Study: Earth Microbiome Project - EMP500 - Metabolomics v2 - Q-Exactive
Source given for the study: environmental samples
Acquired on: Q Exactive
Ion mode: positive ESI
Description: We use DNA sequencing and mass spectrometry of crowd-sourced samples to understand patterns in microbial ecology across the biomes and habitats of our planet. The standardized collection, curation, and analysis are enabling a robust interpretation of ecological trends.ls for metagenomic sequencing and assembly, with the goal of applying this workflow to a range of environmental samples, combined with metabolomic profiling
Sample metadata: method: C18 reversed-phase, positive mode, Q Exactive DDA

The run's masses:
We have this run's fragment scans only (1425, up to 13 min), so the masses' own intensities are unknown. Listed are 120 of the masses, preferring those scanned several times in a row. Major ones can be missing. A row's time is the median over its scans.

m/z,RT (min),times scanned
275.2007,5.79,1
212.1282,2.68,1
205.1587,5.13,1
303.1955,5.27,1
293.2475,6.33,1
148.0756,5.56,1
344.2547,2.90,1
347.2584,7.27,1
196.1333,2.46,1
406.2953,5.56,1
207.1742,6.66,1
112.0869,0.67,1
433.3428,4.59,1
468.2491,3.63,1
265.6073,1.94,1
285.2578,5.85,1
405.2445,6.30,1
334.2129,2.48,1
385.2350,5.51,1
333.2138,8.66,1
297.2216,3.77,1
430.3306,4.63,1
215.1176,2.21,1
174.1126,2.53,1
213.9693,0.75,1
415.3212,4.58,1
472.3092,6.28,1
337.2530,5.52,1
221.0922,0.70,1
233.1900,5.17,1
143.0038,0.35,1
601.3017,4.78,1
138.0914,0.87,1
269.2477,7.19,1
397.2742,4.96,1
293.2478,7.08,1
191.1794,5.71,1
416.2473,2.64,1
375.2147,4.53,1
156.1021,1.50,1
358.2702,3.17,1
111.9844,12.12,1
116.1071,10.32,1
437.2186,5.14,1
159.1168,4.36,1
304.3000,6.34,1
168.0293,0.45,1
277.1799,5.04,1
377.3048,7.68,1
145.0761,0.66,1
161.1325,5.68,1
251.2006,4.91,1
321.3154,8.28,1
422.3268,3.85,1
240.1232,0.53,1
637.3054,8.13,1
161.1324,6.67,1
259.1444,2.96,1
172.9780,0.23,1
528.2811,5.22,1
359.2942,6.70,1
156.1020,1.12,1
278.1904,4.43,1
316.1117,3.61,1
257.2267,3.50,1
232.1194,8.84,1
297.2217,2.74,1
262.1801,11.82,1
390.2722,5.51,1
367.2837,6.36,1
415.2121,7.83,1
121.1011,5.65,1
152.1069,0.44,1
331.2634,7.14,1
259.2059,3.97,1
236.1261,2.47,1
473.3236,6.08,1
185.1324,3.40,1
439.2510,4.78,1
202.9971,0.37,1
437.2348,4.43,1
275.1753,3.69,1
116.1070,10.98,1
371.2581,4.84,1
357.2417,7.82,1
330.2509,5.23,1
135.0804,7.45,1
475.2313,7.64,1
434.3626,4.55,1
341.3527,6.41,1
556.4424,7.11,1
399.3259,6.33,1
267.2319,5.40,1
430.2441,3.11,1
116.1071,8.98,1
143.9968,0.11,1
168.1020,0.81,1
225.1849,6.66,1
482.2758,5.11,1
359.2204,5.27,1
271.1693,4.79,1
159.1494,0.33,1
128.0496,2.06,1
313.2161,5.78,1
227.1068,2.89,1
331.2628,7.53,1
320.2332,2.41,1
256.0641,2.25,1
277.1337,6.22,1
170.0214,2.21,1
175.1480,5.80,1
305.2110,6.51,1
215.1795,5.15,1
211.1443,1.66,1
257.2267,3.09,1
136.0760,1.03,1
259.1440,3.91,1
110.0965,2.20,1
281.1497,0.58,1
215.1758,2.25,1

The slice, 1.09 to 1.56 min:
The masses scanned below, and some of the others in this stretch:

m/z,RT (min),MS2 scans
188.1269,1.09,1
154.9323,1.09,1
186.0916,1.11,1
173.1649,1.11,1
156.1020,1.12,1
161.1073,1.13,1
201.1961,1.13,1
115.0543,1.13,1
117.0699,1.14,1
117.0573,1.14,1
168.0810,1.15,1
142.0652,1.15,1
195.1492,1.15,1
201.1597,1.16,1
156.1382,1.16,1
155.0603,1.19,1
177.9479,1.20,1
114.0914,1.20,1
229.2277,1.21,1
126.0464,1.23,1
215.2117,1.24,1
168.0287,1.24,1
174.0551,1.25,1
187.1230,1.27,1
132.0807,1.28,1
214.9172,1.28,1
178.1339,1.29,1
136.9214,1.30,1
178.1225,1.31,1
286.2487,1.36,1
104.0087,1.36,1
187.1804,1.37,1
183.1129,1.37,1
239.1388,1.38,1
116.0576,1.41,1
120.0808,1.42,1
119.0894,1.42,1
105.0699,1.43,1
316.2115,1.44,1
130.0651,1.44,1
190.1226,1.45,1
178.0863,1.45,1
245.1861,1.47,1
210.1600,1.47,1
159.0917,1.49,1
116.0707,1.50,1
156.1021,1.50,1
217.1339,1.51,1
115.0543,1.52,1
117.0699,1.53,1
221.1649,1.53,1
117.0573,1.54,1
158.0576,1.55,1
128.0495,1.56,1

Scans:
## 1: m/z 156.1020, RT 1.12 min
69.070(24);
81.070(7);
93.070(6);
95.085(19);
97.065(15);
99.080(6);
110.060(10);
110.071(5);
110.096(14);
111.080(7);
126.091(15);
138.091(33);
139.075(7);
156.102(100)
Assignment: Assigned product ions: 138.091 C8H12NO+, 95.085 C7H11+, 69.070 C5H9+. Composition C8H14NO2+; not identified further.

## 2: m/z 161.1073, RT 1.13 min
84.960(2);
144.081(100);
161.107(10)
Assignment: C10H13N2+; most likely C10H12N2 as [M+H]+. No structure assigned. Class: Indoles and derivatives. A better scan would help confirm this.
Structure candidates for C10H12N2 [M+H]+, most likely first: Tryptamine, NCCc1c[nH]c2ccccc12 0.31 | (2-methyl-3H-indol-5-yl)methanamine, CC1=Nc2ccc(CN)cc2C1 0.04 | none of these 0.65

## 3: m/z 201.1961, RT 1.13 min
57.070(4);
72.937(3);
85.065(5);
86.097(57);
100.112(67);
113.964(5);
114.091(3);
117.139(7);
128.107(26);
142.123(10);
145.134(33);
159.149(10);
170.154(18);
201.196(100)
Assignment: Fragment formulas: 170.154 C10H20NO+, 159.149 C8H19N2O+, 145.134 C7H17N2O+, 128.107 C7H14NO+, 100.112 C6H14N+, 86.097 C5H12N+. C11H25N2O+; most likely C11H24N2O as [M+H]+. No structure assigned.
Structure candidates for C11H24N2O [M+H]+, most likely first: CCCCC(=O)NCCCCCNC (in silico) 0.12 | 3-methyl-N-[5-(methylamino)pentyl]butanamide, CNCCCCCNC(=O)CC(C)C 0.07 | none of these 0.81

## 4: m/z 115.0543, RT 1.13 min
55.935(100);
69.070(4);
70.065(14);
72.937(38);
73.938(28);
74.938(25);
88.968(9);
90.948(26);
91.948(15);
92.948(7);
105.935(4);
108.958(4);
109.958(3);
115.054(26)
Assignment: Likely inorganic or metal-containing ion.

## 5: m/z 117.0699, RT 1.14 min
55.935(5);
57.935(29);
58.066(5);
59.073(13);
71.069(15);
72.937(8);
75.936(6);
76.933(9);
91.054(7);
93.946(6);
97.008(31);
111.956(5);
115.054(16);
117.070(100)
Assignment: Best ion formula, uncertain: C9H9+.

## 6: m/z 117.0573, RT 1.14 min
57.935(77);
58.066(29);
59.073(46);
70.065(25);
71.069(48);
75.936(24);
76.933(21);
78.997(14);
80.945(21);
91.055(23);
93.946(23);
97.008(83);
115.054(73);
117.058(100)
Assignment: Unassigned.

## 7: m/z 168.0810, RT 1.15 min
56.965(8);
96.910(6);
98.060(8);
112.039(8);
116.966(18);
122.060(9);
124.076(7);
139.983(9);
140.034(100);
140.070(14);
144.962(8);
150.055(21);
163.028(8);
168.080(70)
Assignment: Best ion formula, uncertain: C12H10N+. This ion alone may not settle the call.

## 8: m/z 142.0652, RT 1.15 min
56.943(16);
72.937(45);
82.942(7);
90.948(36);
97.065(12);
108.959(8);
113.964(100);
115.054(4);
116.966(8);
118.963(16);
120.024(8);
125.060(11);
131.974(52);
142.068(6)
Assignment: Likely inorganic or metal-containing ion.

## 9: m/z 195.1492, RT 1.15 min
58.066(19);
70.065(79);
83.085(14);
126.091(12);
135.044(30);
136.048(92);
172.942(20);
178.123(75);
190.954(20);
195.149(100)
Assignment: Assigned ions: 178.123 C11H16NO+, 70.065 C4H8N+, 58.066 C3H8N+. Composition C11H19N2O+; not identified further.

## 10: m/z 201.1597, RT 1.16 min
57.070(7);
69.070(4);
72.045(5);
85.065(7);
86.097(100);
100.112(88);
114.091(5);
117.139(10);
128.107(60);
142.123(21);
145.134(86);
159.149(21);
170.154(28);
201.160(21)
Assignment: Peaks explained: 145.134 C7H17N2O+, 128.107 C7H14NO+, 100.112 C6H14N+, 86.097 C5H12N+. C10H21N2O2+; most likely C10H20N2O2 as [M+H]+. No structure assigned.

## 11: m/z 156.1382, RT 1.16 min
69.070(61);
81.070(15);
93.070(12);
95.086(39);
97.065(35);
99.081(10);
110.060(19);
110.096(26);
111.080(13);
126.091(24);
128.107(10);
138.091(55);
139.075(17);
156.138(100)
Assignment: Fragment formulas: 110.096 C7H12N+, 97.065 C6H9O+, 95.086 C7H11+, 69.070 C5H9+. Best ion formula, uncertain: C9H18NO+.

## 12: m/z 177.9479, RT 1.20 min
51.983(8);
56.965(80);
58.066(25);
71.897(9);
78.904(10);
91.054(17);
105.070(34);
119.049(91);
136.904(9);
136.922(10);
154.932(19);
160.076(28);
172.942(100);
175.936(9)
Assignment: Unassigned.

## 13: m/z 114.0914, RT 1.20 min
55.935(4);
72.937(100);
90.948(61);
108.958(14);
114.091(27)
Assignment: Best ion formula, uncertain: C6H12NO+. Some main peaks are unassigned, so the spectrum may be mixed.

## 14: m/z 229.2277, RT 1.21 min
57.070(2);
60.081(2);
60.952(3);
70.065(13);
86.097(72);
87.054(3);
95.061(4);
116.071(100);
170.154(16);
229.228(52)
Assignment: Fragments: 170.154 C10H20NO+, 86.097 C5H12N+, 70.065 C4H8N+. Composition C13H29N2O+; not identified further.

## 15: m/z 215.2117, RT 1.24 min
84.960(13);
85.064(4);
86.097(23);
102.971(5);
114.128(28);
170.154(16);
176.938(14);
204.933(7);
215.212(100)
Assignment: Assigned ions: 170.154 C10H20NO+, 114.128 C7H16N+, 86.097 C5H12N+. C12H27N2O+; most likely C12H26N2O as [M+H]+. No structure assigned.

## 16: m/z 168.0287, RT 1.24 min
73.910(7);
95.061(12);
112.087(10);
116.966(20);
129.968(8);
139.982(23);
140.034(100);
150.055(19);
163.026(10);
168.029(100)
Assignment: C7H6NO4+; most likely C7H5NO4 as [M+H]+. No structure assigned. A better scan would help confirm this.
Structure candidates for C7H5NO4 [M+H]+, most likely first: 2,6-Pyridinedicarboxylic acid, O=C(O)c1cccc(C(=O)O)n1 0.11 | Lutidinic acid, O=C(O)c1ccnc(C(=O)O)c1 0.07 | Dinicotinic acid, O=C(O)c1cncc(C(=O)O)c1 0.04 | 6-formyl-4-oxo-1H-pyridine-2-carboxylic acid, O=Cc1cc(=O)cc(C(=O)O)[nH]1 0.03 | none of these 0.75

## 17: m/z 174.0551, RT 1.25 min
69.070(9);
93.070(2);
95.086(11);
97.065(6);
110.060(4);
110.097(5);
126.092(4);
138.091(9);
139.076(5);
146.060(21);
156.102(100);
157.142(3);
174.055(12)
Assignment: C10H8NO2+; most likely C10H7NO2 as [M+H]+. No structure assigned. Some main peaks are unassigned, so the spectrum may be mixed.

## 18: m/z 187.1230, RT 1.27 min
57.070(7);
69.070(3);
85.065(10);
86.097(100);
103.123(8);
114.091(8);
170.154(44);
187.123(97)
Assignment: Best ion formula, uncertain: C12H15N2+.

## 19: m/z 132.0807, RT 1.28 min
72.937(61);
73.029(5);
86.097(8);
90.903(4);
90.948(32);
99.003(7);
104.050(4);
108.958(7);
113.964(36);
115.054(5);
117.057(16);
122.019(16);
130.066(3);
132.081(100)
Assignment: Fragments: 115.054 C9H7+, 104.050 C7H6N+. Best ion formula, uncertain: C9H10N+.

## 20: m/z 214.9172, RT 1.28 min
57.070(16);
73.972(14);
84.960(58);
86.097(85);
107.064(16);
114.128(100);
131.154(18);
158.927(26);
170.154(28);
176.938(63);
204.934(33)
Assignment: No annotation.

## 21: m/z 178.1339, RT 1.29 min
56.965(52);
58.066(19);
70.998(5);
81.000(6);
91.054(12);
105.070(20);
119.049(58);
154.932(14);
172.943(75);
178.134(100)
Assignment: Composition C10H16N3+; not identified further. A better scan would help confirm this.

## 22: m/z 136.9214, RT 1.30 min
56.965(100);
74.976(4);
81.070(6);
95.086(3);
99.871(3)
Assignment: Losses from the precursor: SO3 to 56.965.

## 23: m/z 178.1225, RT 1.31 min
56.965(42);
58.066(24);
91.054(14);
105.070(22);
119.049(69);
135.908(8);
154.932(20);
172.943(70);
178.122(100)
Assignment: Peaks explained: 119.049 C8H7O+, 105.070 C8H9+, 91.054 C7H7+, 58.066 C3H8N+. Composition C11H16NO+; not identified further.

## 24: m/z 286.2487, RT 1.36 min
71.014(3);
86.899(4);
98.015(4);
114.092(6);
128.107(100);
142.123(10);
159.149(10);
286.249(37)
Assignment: Assigned ions: 159.149 C8H19N2O+, 128.107 C7H14NO+. C15H32N3O2+; most likely C15H31N3O2 as [M+H]+. No structure assigned.

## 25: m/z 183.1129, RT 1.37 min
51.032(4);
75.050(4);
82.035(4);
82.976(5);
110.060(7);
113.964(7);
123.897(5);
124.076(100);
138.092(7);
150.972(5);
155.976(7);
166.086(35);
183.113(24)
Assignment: Peaks explained: 166.086 C9H12NO2+, 124.076 C7H10NO+. Composition C9H15N2O2+; not identified further.

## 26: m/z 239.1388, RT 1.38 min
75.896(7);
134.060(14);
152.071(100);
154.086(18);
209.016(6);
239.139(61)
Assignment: Fragment formulas: 154.086 C8H12NO2+, 152.071 C8H10NO2+. C12H19N2O3+; most likely C12H18N2O3 as [M+H]+. No structure assigned.

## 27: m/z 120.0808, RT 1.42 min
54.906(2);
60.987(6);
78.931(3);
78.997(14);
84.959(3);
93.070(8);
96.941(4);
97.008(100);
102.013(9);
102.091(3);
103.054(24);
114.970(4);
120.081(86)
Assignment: Fragment formulas: 103.054 C8H7+, 93.070 C7H9+. Composition C8H10N+; not identified further.

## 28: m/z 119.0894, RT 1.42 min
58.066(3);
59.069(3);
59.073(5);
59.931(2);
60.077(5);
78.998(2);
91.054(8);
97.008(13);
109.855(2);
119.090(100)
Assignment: Losses from the precursor: C2H4O2 to 59.069.

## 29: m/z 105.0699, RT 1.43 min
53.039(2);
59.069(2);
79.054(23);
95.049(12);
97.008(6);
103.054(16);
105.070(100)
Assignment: Fragments: 79.054 C6H7+, 53.039 C4H5+. Composition C8H9+; not identified further. Possibly formed in the source.

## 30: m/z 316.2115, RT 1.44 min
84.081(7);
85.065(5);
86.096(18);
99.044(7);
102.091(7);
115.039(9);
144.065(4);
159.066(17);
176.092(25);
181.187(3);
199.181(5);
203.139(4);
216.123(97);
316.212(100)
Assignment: Tentatively COC(=O)CCC(=O)OCCN1C(C)(C)CC(O)CC1(C)C (C16H29NO5, [M+H]+).
Structure candidates for C16H29NO5 [M+H]+, most likely first: COC(=O)CCC(=O)OCCN1C(C)(C)CC(O)CC1(C)C 0.64 | C=C(CC(=O)OC)OOCCN1C(C)(C)CC(O)CC1(C)C 0.06 | COC(=O)CCC(=O)OCCN1C(C)(C)CCC(O)C1(C)C 0.03 | none of these 0.27

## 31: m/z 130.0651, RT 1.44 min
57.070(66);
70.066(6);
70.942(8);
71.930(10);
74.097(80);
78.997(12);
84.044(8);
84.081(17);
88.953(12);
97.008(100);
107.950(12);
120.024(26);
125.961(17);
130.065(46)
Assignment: Best ion formula, uncertain: C9H8N+. A better scan would help confirm this.

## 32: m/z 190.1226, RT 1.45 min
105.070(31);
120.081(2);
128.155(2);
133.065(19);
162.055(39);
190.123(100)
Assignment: Fragment formulas: 133.065 C9H9O+, 105.070 C8H9+. Composition C12H16NO+; not identified further.

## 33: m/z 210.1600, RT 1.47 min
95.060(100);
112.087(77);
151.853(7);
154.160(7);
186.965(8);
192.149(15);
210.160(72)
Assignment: Fragments: 192.149 C11H18N3+, 112.087 C5H10N3+, 95.060 C5H7N2+. C11H20N3O+; most likely C11H19N3O as [M+H]+. No structure assigned. Class: Fatty Acyls.

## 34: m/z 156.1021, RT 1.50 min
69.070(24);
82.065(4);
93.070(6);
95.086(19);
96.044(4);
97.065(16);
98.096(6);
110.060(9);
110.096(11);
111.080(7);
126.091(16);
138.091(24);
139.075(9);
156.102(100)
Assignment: Assigned product ions: 138.091 C8H12NO+, 126.091 C7H12NO+, 95.086 C7H11+, 69.070 C5H9+. Composition C8H14NO2+; not identified further.

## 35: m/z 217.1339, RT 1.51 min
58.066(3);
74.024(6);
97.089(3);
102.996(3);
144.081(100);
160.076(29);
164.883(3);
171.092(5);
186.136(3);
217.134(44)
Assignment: Peaks explained: 171.092 C11H11N2+, 160.076 C10H10NO+, 144.081 C10H10N+. Composition C13H17N2O+; not identified further.

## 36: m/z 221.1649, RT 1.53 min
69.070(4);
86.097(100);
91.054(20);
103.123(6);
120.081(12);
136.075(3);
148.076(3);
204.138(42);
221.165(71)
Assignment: Assigned ions: 204.138 C13H18NO+, 120.081 C8H10N+, 103.123 C5H15N2+, 91.054 C7H7+, 86.097 C5H12N+, 69.070 C5H9+. C13H21N2O+; most likely C13H20N2O as [M+H]+. No structure assigned. Class: Benzene and substituted derivatives.
Structure candidates for C13H20N2O [M+H]+, most likely first: N-(5-aminopentyl)-2-phenylacetamide, NCCCCCNC(=O)Cc1ccccc1 (in silico) 0.23 | none of these 0.77

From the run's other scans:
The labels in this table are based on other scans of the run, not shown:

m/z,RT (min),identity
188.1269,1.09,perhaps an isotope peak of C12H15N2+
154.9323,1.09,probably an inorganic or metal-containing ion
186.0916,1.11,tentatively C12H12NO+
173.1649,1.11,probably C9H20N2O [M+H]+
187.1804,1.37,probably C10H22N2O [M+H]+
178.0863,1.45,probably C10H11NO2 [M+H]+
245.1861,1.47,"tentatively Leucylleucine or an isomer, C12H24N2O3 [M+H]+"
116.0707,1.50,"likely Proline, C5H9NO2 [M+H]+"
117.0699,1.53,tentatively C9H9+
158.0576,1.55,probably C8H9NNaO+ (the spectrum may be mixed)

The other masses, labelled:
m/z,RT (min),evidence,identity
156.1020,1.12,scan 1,C8H14NO2+
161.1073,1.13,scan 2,probably C10H12N2 [M+H]+
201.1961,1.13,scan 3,probably C11H24N2O [M+H]+
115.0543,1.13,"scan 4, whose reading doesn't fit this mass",unassigned
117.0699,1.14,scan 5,tentatively C9H9+
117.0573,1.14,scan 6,unassigned
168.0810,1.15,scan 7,tentatively C12H10N+
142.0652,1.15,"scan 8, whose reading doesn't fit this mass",unassigned
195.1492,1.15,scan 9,C11H19N2O+
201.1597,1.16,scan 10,probably C10H20N2O2 [M+H]+
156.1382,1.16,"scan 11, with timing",probably [M+H-NH3]+ of the molecule that gives 173.1649 (C9H20N2O)
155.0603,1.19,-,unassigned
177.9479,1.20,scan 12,unassigned
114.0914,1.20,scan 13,tentatively C6H12NO+ (the spectrum may be mixed)
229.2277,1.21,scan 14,C13H29N2O+
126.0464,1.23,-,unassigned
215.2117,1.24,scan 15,probably C12H26N2O [M+H]+
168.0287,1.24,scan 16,probably C7H5NO4 [M+H]+
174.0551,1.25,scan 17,probably C10H7NO2 [M+H]+ (the spectrum may be mixed)
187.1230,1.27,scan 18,tentatively C12H15N2+
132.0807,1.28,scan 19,tentatively C9H10N+
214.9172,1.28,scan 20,unassigned
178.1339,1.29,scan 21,probably C10H16N3+
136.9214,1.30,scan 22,unassigned
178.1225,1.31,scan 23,probably C11H16NO+
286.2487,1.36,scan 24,probably C15H31N3O2 [M+H]+
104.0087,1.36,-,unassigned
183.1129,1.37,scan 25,C9H15N2O2+
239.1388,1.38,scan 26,probably C12H18N2O3 [M+H]+
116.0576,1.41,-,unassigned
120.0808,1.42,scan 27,probably C8H10N+
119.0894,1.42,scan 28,unassigned
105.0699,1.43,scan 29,probably C8H9+
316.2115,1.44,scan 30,"tentatively COC(=O)CCC(=O)OCCN1C(C)(C)CC(O)CC1(C)C, C16H29NO5 [M+H]+, usually a lab contaminant"
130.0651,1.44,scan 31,tentatively C9H8N+
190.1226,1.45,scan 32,C12H16NO+
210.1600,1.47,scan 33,probably C11H19N3O [M+H]+
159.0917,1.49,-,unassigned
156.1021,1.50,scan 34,C8H14NO2+
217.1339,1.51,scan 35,C13H17N2O+
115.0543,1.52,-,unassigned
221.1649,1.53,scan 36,probably C13H20N2O [M+H]+
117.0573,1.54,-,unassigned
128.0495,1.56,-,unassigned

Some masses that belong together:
- At 1.11 min, 2 masses probably come from one molecule, C9H20N2O: 173.1649 [M+H]+ and 156.1382 [M+H-NH3]+.